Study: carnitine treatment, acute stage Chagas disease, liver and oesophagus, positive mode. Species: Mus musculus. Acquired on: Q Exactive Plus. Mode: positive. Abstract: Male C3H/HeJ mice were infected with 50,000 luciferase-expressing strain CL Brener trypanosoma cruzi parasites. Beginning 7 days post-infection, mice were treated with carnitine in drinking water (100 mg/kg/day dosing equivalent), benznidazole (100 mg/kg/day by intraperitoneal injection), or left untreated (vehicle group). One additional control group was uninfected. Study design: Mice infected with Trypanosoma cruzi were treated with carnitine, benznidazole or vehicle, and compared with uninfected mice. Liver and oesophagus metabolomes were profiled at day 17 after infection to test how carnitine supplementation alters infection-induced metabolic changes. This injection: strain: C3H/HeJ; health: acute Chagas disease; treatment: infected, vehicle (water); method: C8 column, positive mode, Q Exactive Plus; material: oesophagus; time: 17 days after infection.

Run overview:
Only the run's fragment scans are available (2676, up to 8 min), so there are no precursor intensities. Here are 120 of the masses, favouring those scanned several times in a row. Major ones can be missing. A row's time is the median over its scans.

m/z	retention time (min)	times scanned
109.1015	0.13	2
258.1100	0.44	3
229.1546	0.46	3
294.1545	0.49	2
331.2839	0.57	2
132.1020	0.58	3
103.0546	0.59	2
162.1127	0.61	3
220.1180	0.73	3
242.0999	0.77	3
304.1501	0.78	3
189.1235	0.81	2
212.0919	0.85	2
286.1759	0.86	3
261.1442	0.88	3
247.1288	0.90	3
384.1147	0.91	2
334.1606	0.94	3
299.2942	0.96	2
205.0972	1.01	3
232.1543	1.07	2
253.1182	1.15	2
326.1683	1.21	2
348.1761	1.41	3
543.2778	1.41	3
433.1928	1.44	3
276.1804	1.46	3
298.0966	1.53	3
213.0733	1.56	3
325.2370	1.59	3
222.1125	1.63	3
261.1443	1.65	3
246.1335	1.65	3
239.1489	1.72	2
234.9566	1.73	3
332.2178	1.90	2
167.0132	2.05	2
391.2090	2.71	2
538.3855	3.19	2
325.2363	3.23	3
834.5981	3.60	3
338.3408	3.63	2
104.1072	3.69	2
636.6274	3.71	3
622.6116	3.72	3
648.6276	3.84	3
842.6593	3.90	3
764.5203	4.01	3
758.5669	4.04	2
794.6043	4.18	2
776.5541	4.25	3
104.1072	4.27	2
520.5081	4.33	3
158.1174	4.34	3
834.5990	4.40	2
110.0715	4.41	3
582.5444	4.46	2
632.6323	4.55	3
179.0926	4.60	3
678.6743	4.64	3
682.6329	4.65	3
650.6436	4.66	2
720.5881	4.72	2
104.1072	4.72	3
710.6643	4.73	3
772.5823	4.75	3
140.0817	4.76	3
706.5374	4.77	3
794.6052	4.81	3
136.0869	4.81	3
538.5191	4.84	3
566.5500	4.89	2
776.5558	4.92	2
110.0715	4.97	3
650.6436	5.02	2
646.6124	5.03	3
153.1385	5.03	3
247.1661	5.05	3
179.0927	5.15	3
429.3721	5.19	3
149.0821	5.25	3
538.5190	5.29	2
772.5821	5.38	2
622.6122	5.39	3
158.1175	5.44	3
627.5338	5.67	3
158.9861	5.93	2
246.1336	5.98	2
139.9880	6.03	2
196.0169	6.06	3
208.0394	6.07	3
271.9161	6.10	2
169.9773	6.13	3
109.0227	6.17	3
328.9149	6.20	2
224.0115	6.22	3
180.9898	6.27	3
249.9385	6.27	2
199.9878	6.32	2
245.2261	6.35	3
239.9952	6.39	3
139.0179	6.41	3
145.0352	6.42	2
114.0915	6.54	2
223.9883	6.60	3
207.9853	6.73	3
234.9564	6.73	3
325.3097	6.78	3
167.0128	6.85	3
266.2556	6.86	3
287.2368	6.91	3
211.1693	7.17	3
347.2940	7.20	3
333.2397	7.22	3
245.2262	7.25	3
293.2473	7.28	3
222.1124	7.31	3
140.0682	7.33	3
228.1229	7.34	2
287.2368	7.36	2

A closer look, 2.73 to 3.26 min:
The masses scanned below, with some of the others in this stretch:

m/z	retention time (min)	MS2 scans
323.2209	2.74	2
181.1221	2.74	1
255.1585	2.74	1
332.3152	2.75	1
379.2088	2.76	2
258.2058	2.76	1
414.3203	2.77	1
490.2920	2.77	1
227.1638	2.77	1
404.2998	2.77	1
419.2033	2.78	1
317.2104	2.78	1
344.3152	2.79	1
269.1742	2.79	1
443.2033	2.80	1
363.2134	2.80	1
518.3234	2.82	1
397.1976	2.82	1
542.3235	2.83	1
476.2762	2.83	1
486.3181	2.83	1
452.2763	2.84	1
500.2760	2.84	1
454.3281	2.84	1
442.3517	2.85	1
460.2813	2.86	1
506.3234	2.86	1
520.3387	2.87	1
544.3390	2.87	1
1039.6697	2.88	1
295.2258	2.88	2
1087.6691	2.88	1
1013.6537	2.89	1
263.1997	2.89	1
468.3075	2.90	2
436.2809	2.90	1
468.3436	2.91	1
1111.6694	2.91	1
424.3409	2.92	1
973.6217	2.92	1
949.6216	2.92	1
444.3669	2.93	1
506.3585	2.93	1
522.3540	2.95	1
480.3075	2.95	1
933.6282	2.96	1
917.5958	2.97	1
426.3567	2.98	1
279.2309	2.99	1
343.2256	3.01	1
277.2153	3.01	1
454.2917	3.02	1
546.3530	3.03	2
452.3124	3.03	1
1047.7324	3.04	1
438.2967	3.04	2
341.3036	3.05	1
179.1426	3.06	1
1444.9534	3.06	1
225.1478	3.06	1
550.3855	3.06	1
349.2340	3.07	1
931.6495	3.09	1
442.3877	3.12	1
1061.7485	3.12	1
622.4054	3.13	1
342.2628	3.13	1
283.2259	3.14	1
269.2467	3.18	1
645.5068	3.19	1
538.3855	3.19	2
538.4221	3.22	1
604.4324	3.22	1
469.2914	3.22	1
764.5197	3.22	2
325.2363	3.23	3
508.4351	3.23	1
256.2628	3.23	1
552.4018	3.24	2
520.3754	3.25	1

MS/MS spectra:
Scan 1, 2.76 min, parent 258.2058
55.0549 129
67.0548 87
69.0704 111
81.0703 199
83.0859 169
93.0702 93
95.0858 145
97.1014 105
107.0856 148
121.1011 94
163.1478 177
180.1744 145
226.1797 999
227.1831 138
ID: Ion C14H28NO3+, likely [M+H]+ of C14H27NO3; structure open.
Chance of each structure for C14H27NO3 [M+H]+: COC(=O)CCCCCCCCCCCC(N)=O (in silico), p=0.09; 14-amino-14-oxotetradecanoic acid, NC(=O)CCCCCCCCCCCCC(=O)O (in silico), p=0.03; none of these, p=0.88
Peak assignments: 226.1797 = C13H24NO2+ (loss of CH4O); 180.1744 = C12H22N+ (loss of C2H6O3); 163.1478 = C12H19+; 121.1011 = C9H13+; 107.0856 = C8H11+; 97.1014 = C7H13+; 95.0858 = C7H11+; 93.0702 = C7H9+; 83.0859 = C6H11+; 81.0703 = C6H9+; 69.0704 = C5H9+; 67.0548 = C5H7+; 55.0549 = C4H7+

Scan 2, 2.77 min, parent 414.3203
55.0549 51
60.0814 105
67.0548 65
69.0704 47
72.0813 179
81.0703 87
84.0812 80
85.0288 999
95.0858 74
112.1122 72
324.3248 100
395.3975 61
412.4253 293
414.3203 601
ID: acylcarnitine; CAR 16:1;O; C23H43NO5; [M+H]+.
Peak assignments: 414.3203 = C23H44NO5+ (precursor); 112.1122 = C7H14N+; 95.0858 = C7H11+; 85.0288 = C4H5O2+; 84.0812 = C5H10N+; 81.0703 = C6H9+; 72.0813 = C4H10N+; 69.0704 = C5H9+; 67.0548 = C5H7+; 60.0814 = C3H10N+; 55.0549 = C4H7+

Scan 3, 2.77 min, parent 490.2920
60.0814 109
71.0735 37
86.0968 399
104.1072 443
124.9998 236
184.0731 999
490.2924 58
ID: [M+H]+ of LPC 16:3, C24H44NO7P (rule-based lipid annotation).
Peak assignments: 490.2924 = C24H45NO7P+ (precursor); 184.0731 = C5H15NO4P+; 124.9998 = C2H6O4P+; 104.1072 = C5H14NO+; 86.0968 = C5H12N+; 60.0814 = C3H10N+

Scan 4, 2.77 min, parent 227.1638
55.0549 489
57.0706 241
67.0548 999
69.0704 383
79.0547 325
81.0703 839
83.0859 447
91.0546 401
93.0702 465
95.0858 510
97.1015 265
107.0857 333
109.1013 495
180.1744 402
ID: The ion is C13H23O3+.
Peak assignments: 109.1013 = C8H13+; 107.0857 = C8H11+; 97.1015 = C7H13+; 95.0858 = C7H11+; 93.0702 = C7H9+; 91.0546 = C7H7+; 83.0859 = C6H11+; 81.0703 = C6H9+; 79.0547 = C6H7+; 69.0704 = C5H9+; 67.0548 = C5H7+; 57.0706 = C4H9+; 55.0549 = C4H7+

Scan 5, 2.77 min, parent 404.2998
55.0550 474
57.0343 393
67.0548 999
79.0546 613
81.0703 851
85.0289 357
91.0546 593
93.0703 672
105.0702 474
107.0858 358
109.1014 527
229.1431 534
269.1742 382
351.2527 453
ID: Ion C21H42NO6+, likely [M+NH4]+ of C21H38O6; structure open.
Peak assignments: 351.2527 = C21H35O4+ (loss of 2 H2O + NH3); 229.1431 = C12H21O4+; 109.1014 = C8H13+; 107.0858 = C8H11+; 105.0702 = C8H9+; 93.0703 = C7H9+; 91.0546 = C7H7+; 85.0289 = C4H5O2+; 81.0703 = C6H9+; 79.0546 = C6H7+; 67.0548 = C5H7+; 57.0343 = C3H5O+; 55.0550 = C4H7+

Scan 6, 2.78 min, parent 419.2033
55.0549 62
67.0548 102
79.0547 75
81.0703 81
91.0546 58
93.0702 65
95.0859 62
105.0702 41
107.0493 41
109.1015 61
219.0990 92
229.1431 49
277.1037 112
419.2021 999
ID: Low-mass fragments fit 109.1015 C8H13+, 107.0493 C7H7O+, 105.0702 C8H9+, 95.0859 C7H11+, 93.0702 C7H9+, 91.0546 C7H7+, 81.0703 C6H9+, 79.0547 C6H7+, 67.0548 C5H7+, 55.0549 C4H7+. Possible markers: 91.0546 (benzyl or tropylium).

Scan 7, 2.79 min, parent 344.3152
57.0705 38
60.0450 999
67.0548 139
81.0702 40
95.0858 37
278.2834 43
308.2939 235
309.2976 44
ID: The ion is C20H42NO3+.
Peak assignments: 308.2939 = C20H38NO+ (loss of 2 H2O); 278.2834 = C19H36N+; 81.0702 = C6H9+; 67.0548 = C5H7+; 60.0450 = C2H6NO+

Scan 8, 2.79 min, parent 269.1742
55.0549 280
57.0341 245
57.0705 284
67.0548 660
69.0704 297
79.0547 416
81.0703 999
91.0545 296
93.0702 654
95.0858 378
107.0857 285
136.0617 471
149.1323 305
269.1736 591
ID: The ion is C15H25O4+.
Peak assignments: 269.1736 = C15H25O4+ (precursor); 149.1323 = C11H17+; 107.0857 = C8H11+; 95.0858 = C7H11+; 93.0702 = C7H9+; 91.0545 = C7H7+; 81.0703 = C6H9+; 79.0547 = C6H7+; 69.0704 = C5H9+; 67.0548 = C5H7+; 57.0705 = C4H9+; 57.0341 = C3H5O+; 55.0549 = C4H7+

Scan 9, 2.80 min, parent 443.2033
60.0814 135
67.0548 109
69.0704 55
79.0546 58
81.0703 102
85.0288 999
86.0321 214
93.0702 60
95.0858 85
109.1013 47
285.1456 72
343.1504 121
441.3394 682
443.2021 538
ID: The ion is C23H32NaO7+. Another ion of the same compound would help confirm this.
Peak assignments: 443.2021 = C23H32NaO7+ (precursor); 343.1504 = C18H24NaO5+; 285.1456 = C16H22NaO3+; 109.1013 = C8H13+; 95.0858 = C7H11+; 93.0702 = C7H9+; 85.0288 = C4H5O2+; 81.0703 = C6H9+; 79.0546 = C6H7+; 69.0704 = C5H9+; 67.0548 = C5H7+

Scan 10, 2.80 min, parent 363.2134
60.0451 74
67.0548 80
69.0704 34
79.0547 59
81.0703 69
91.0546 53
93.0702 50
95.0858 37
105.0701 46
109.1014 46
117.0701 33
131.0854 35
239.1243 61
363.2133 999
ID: The ion is C19H32NaO5+. Another ion of the same compound would help confirm this.
Peak assignments: 363.2133 = C19H32NaO5+ (precursor); 131.0854 = C10H11+; 117.0701 = C9H9+; 109.1014 = C8H13+; 105.0701 = C8H9+; 95.0858 = C7H11+; 93.0702 = C7H9+; 91.0546 = C7H7+; 81.0703 = C6H9+; 79.0547 = C6H7+; 69.0704 = C5H9+; 67.0548 = C5H7+

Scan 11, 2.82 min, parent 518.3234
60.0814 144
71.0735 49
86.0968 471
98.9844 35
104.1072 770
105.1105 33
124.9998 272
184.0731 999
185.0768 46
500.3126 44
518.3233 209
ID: Level 3: LPC 18:3 | C26H48NO7P | [M+H]+.
Peak assignments: 518.3233 = C26H49NO7P+ (precursor); 500.3126 = C26H47NO6P+ (loss of H2O); 184.0731 = C5H15NO4P+; 124.9998 = C2H6O4P+; 104.1072 = C5H14NO+; 86.0968 = C5H12N+; 60.0814 = C3H10N+

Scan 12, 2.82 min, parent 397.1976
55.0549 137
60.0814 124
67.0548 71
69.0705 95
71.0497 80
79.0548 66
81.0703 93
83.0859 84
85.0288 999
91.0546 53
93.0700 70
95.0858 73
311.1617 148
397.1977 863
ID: The ion is C22H30NaO5+. Another ion of the same compound would help confirm this.
Peak assignments: 397.1977 = C22H30NaO5+ (precursor); 311.1617 = C18H24NaO3+ (loss of C4H6O2); 95.0858 = C7H11+; 93.0700 = C7H9+; 91.0546 = C7H7+; 85.0288 = C4H5O2+; 83.0859 = C6H11+; 81.0703 = C6H9+; 79.0548 = C6H7+; 71.0497 = C4H7O+; 69.0705 = C5H9+; 67.0548 = C5H7+; 55.0549 = C4H7+

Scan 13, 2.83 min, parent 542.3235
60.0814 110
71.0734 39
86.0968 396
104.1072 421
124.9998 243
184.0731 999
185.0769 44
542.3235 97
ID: The ion is C26H50NNaO7P+. Another ion of the same compound would help confirm this.
Peak assignments: 542.3235 = C26H50NNaO7P+ (precursor); 104.1072 = C5H14NO+; 86.0968 = C5H12N+; 60.0814 = C3H10N+

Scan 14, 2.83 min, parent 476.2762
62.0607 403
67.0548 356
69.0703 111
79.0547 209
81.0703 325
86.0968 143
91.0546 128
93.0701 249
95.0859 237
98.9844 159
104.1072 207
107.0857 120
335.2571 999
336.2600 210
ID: The ion is C23H43NO7P+.
Peak assignments: 335.2571 = C21H35O3+; 107.0857 = C8H11+; 104.1072 = C5H14NO+; 98.9844 = H4O4P+; 95.0859 = C7H11+; 93.0701 = C7H9+; 91.0546 = C7H7+; 86.0968 = C5H12N+; 81.0703 = C6H9+; 79.0547 = C6H7+; 69.0703 = C5H9+; 67.0548 = C5H7+; 62.0607 = C2H8NO+

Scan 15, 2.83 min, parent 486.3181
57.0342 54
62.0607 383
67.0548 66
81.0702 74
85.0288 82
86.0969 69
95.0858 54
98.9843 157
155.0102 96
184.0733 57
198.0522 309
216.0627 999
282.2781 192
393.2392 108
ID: Ion formula probably C22H49NO8P+. Another ion of the same compound would help confirm this.
Peak assignments: 393.2392 = C19H38O6P+; 282.2781 = C18H36NO+; 216.0627 = C5H15NO6P+; 198.0522 = C5H13NO5P+; 184.0733 = C5H15NO4P+; 155.0102 = C3H8O5P+; 98.9843 = H4O4P+; 95.0858 = C7H11+; 86.0969 = C5H12N+; 85.0288 = C4H5O2+; 81.0702 = C6H9+; 67.0548 = C5H7+; 62.0607 = C2H8NO+; 57.0342 = C3H5O+

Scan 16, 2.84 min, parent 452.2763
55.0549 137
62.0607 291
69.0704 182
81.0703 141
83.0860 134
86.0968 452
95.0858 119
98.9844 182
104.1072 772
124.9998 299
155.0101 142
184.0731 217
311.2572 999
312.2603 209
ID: Elutes with scan 2, and together they fit one molecule, C23H43NO5, as [M+H]+ there and [M+K]+ here. Going by this scan only: The ion is C21H43NO7P+.
Peak assignments: 311.2572 = C19H35O3+; 184.0731 = C5H15NO4P+; 155.0101 = C3H8O5P+; 124.9998 = C2H6O4P+; 104.1072 = C5H14NO+; 98.9844 = H4O4P+; 95.0858 = C7H11+; 86.0968 = C5H12N+; 83.0860 = C6H11+; 81.0703 = C6H9+; 69.0704 = C5H9+; 62.0607 = C2H8NO+; 55.0549 = C4H7+

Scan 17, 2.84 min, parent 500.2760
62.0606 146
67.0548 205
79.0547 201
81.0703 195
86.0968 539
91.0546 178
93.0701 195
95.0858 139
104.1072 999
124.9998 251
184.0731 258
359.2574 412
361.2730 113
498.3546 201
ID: Ion formula probably C25H43NO7P+.
Peak assignments: 361.2730 = C23H37O3+; 359.2574 = C23H35O3+; 184.0731 = C5H15NO4P+; 124.9998 = C2H6O4P+; 104.1072 = C5H14NO+; 95.0858 = C7H11+; 93.0701 = C7H9+; 91.0546 = C7H7+; 86.0968 = C5H12N+; 81.0703 = C6H9+; 79.0547 = C6H7+; 67.0548 = C5H7+; 62.0606 = C2H8NO+

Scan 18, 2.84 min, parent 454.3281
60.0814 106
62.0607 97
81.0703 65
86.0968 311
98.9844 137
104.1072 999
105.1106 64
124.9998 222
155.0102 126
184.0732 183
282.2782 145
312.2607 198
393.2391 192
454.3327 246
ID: Tentatively the lipid LPC O-14:0 (C22H48NO6P, [M+H]+).
Peak assignments: 454.3327 = C22H49NO6P+ (precursor); 282.2782 = C18H36NO+; 184.0732 = C5H15NO4P+; 155.0102 = C3H8O5P+; 124.9998 = C2H6O4P+; 104.1072 = C5H14NO+; 98.9844 = H4O4P+; 86.0968 = C5H12N+; 81.0703 = C6H9+; 62.0607 = C2H8NO+; 60.0814 = C3H10N+

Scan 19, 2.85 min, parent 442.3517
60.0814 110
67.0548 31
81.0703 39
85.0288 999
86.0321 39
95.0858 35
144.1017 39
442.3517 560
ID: Level 3: CAR 18:1;O | C25H47NO5 | [M+H]+.
Peak assignments: 442.3517 = C25H48NO5+ (precursor); 85.0288 = C4H5O2+; 60.0814 = C3H10N+

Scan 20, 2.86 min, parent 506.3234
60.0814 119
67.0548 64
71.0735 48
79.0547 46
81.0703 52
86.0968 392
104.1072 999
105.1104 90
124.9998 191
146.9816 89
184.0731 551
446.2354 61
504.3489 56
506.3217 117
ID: Ion C25H49NO7P+, likely [M+H]+ of C25H48NO7P; structure open.
Peak assignments: 506.3217 = C25H49NO7P+ (precursor); 184.0731 = C5H15NO4P+; 124.9998 = C2H6O4P+; 104.1072 = C5H14NO+; 86.0968 = C5H12N+; 81.0703 = C6H9+; 79.0547 = C6H7+; 67.0548 = C5H7+; 60.0814 = C3H10N+

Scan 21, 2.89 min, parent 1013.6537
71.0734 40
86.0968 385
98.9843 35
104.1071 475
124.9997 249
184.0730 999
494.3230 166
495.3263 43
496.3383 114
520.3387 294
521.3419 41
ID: Probably LPC 16:0, C24H50NO7P, as [2M+Na]+. Another ion of the same compound would help confirm this.
Peak assignments: 104.1071 = C5H14NO+; 86.0968 = C5H12N+

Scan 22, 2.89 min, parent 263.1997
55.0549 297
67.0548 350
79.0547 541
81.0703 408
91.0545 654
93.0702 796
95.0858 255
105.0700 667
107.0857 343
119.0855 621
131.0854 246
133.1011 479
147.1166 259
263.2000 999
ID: The ion is C17H27O2+.
Peak assignments: 263.2000 = C17H27O2+ (precursor); 147.1166 = C11H15+; 133.1011 = C10H13+; 131.0854 = C10H11+; 119.0855 = C9H11+; 107.0857 = C8H11+; 105.0700 = C8H9+; 95.0858 = C7H11+; 93.0702 = C7H9+; 91.0545 = C7H7+; 81.0703 = C6H9+; 79.0547 = C6H7+; 67.0548 = C5H7+; 55.0549 = C4H7+

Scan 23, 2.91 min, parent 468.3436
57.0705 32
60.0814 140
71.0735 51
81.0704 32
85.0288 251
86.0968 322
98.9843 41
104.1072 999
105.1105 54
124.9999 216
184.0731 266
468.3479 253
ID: Probably LPC O-15:0, C23H50NO6P, as [M+H]+.
Peak assignments: 468.3479 = C23H51NO6P+ (precursor); 184.0731 = C5H15NO4P+; 124.9999 = C2H6O4P+; 104.1072 = C5H14NO+; 98.9843 = H4O4P+; 86.0968 = C5H12N+; 85.0288 = C4H5O2+; 60.0814 = C3H10N+

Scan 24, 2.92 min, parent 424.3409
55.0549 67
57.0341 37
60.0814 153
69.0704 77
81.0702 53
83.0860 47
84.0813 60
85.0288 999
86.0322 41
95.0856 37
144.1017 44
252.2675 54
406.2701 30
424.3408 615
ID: The ion is C25H46NO4+.
Peak assignments: 424.3408 = C25H46NO4+ (precursor); 144.1017 = C7H14NO2+; 85.0288 = C4H5O2+; 84.0813 = C5H10N+; 83.0860 = C6H11+; 81.0702 = C6H9+; 69.0704 = C5H9+; 60.0814 = C3H10N+; 55.0549 = C4H7+

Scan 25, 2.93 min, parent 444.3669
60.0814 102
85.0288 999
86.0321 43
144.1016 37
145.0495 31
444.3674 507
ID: Lipid: CAR 18:0;O (C25H49NO5, [M+H]+).
Peak assignments: 444.3674 = C25H50NO5+ (precursor); 85.0288 = C4H5O2+; 60.0814 = C3H10N+

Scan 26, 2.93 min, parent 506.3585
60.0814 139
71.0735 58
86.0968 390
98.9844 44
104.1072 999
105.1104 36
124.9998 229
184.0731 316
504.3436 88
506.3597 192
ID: Ion C26H53NO6P+, likely [M+H]+ of C26H52NO6P; structure open.
Peak assignments: 506.3597 = C26H53NO6P+ (precursor); 184.0731 = C5H15NO4P+; 124.9998 = C2H6O4P+; 104.1072 = C5H14NO+; 98.9844 = H4O4P+; 86.0968 = C5H12N+; 60.0814 = C3H10N+

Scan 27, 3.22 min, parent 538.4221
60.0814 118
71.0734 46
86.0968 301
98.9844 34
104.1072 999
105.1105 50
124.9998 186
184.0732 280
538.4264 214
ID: Ion C28H61NO6P+, likely [M+H]+ of C28H60NO6P; structure open.
Peak assignments: 538.4264 = C28H61NO6P+ (precursor); 184.0732 = C5H15NO4P+; 124.9998 = C2H6O4P+; 104.1072 = C5H14NO+; 86.0968 = C5H12N+; 60.0814 = C3H10N+

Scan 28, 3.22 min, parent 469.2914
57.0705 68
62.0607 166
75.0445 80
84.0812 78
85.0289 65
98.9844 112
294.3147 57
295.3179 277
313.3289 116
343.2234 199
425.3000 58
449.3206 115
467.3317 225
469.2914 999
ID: Low-mass fragments fit 85.0289 C4H5O2+, 84.0812 C5H10N+, 75.0445 C3H7O2+, 62.0607 C2H8NO+, 57.0705 C4H9+. Possible markers: 84.0812 (lysine or pipecolate immonium).

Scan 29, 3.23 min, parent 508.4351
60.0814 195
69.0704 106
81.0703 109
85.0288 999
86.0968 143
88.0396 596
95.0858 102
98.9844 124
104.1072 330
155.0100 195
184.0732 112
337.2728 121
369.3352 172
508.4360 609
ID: Ion C31H58NO4+, likely [M+H]+ of C31H57NO4; structure open.
Peak assignments: 508.4360 = C31H58NO4+ (precursor); 369.3352 = C23H45O3+; 337.2728 = C21H37O3+; 104.1072 = C5H14NO+; 95.0858 = C7H11+; 88.0396 = C3H6NO2+; 86.0968 = C5H12N+; 85.0288 = C4H5O2+; 81.0703 = C6H9+; 69.0704 = C5H9+; 60.0814 = C3H10N+

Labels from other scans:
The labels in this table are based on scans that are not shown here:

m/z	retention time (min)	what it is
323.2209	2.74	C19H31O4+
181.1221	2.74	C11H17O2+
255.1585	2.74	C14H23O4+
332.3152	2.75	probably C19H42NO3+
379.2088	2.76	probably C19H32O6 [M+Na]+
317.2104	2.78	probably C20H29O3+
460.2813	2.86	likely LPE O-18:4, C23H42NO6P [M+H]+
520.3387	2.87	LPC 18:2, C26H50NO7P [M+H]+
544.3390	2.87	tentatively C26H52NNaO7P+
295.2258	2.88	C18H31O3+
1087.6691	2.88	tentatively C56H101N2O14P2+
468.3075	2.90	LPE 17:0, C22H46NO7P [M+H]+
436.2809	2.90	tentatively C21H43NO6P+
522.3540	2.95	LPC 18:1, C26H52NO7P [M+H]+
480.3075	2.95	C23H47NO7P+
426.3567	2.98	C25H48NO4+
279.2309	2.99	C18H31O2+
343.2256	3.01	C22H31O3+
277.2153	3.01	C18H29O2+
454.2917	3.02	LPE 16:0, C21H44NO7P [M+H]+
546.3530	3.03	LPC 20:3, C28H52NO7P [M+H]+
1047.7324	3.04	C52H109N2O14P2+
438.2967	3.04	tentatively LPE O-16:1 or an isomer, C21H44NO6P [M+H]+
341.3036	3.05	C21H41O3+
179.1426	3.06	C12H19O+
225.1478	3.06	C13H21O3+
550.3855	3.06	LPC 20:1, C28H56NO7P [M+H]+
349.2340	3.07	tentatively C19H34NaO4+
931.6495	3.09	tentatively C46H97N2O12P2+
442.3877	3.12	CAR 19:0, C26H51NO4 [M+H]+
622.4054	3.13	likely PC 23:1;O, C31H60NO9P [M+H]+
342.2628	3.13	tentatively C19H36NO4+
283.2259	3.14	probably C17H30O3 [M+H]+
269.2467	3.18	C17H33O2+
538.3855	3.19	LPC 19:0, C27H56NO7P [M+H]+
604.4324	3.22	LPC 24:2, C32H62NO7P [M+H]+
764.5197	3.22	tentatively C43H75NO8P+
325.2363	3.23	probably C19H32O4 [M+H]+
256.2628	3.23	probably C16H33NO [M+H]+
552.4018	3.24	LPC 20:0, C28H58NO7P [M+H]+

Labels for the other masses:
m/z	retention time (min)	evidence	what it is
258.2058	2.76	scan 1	probably C14H27NO3 [M+H]+
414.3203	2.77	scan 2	CAR 16:1;O, C23H43NO5 [M+H]+
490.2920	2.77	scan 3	LPC 16:3, C24H44NO7P [M+H]+
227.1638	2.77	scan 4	C13H23O3+
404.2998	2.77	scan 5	probably C21H38O6 [M+NH4]+
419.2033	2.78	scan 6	not assigned
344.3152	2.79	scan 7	C20H42NO3+
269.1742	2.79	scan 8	C15H25O4+
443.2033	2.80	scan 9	probably C23H32NaO7+
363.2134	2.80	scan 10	probably C19H32NaO5+
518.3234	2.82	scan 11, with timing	LPC 18:3, C26H48NO7P [M+H]+, though it may just be [M+Na]+ of the molecule that gives 1013.6537 (likely LPC 16:0)
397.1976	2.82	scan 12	probably C22H30NaO5+
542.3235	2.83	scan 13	probably C26H50NNaO7P+
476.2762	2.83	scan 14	C23H43NO7P+
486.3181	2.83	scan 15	tentatively C22H49NO8P+
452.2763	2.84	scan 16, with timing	C21H43NO7P+, though it may just be [M+K]+ of the molecule that gives 414.3203 (CAR 16:1;O)
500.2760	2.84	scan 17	tentatively C25H43NO7P+
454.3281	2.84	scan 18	tentatively LPC O-14:0, C22H48NO6P [M+H]+
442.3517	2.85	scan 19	CAR 18:1;O, C25H47NO5 [M+H]+
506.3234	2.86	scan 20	probably C25H48NO7P [M+H]+
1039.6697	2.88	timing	probably [2M+H]+ of the molecule that gives 520.3387 (LPC 18:2)
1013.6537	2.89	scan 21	likely LPC 16:0, C24H50NO7P [2M+Na]+
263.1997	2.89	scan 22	C17H27O2+
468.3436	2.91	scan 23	likely LPC O-15:0, C23H50NO6P [M+H]+
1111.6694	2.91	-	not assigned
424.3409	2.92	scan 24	C25H46NO4+
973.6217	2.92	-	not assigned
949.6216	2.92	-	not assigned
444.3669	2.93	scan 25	CAR 18:0;O, C25H49NO5 [M+H]+
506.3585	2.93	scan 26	probably C26H52NO6P [M+H]+
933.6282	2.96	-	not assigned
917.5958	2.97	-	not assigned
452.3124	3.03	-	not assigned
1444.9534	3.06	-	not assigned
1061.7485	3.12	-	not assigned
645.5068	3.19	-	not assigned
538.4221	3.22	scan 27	probably C28H60NO6P [M+H]+
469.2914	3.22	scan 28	not assigned
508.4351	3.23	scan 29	probably C31H57NO4 [M+H]+
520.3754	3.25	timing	probably [M+H-H2O]+ of the molecule that gives 538.3855 (LPC 19:0)

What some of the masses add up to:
- At 2.87 min, 2 masses probably come from one molecule, LPC 18:2 (C26H50NO7P): 520.3387 [M+H]+ and 1039.6697 [2M+H]+.
- At 3.19 min, 2 masses probably come from one molecule, LPC 19:0 (C27H56NO7P): 538.3855 [M+H]+ and 520.3754 [M+H-H2O]+.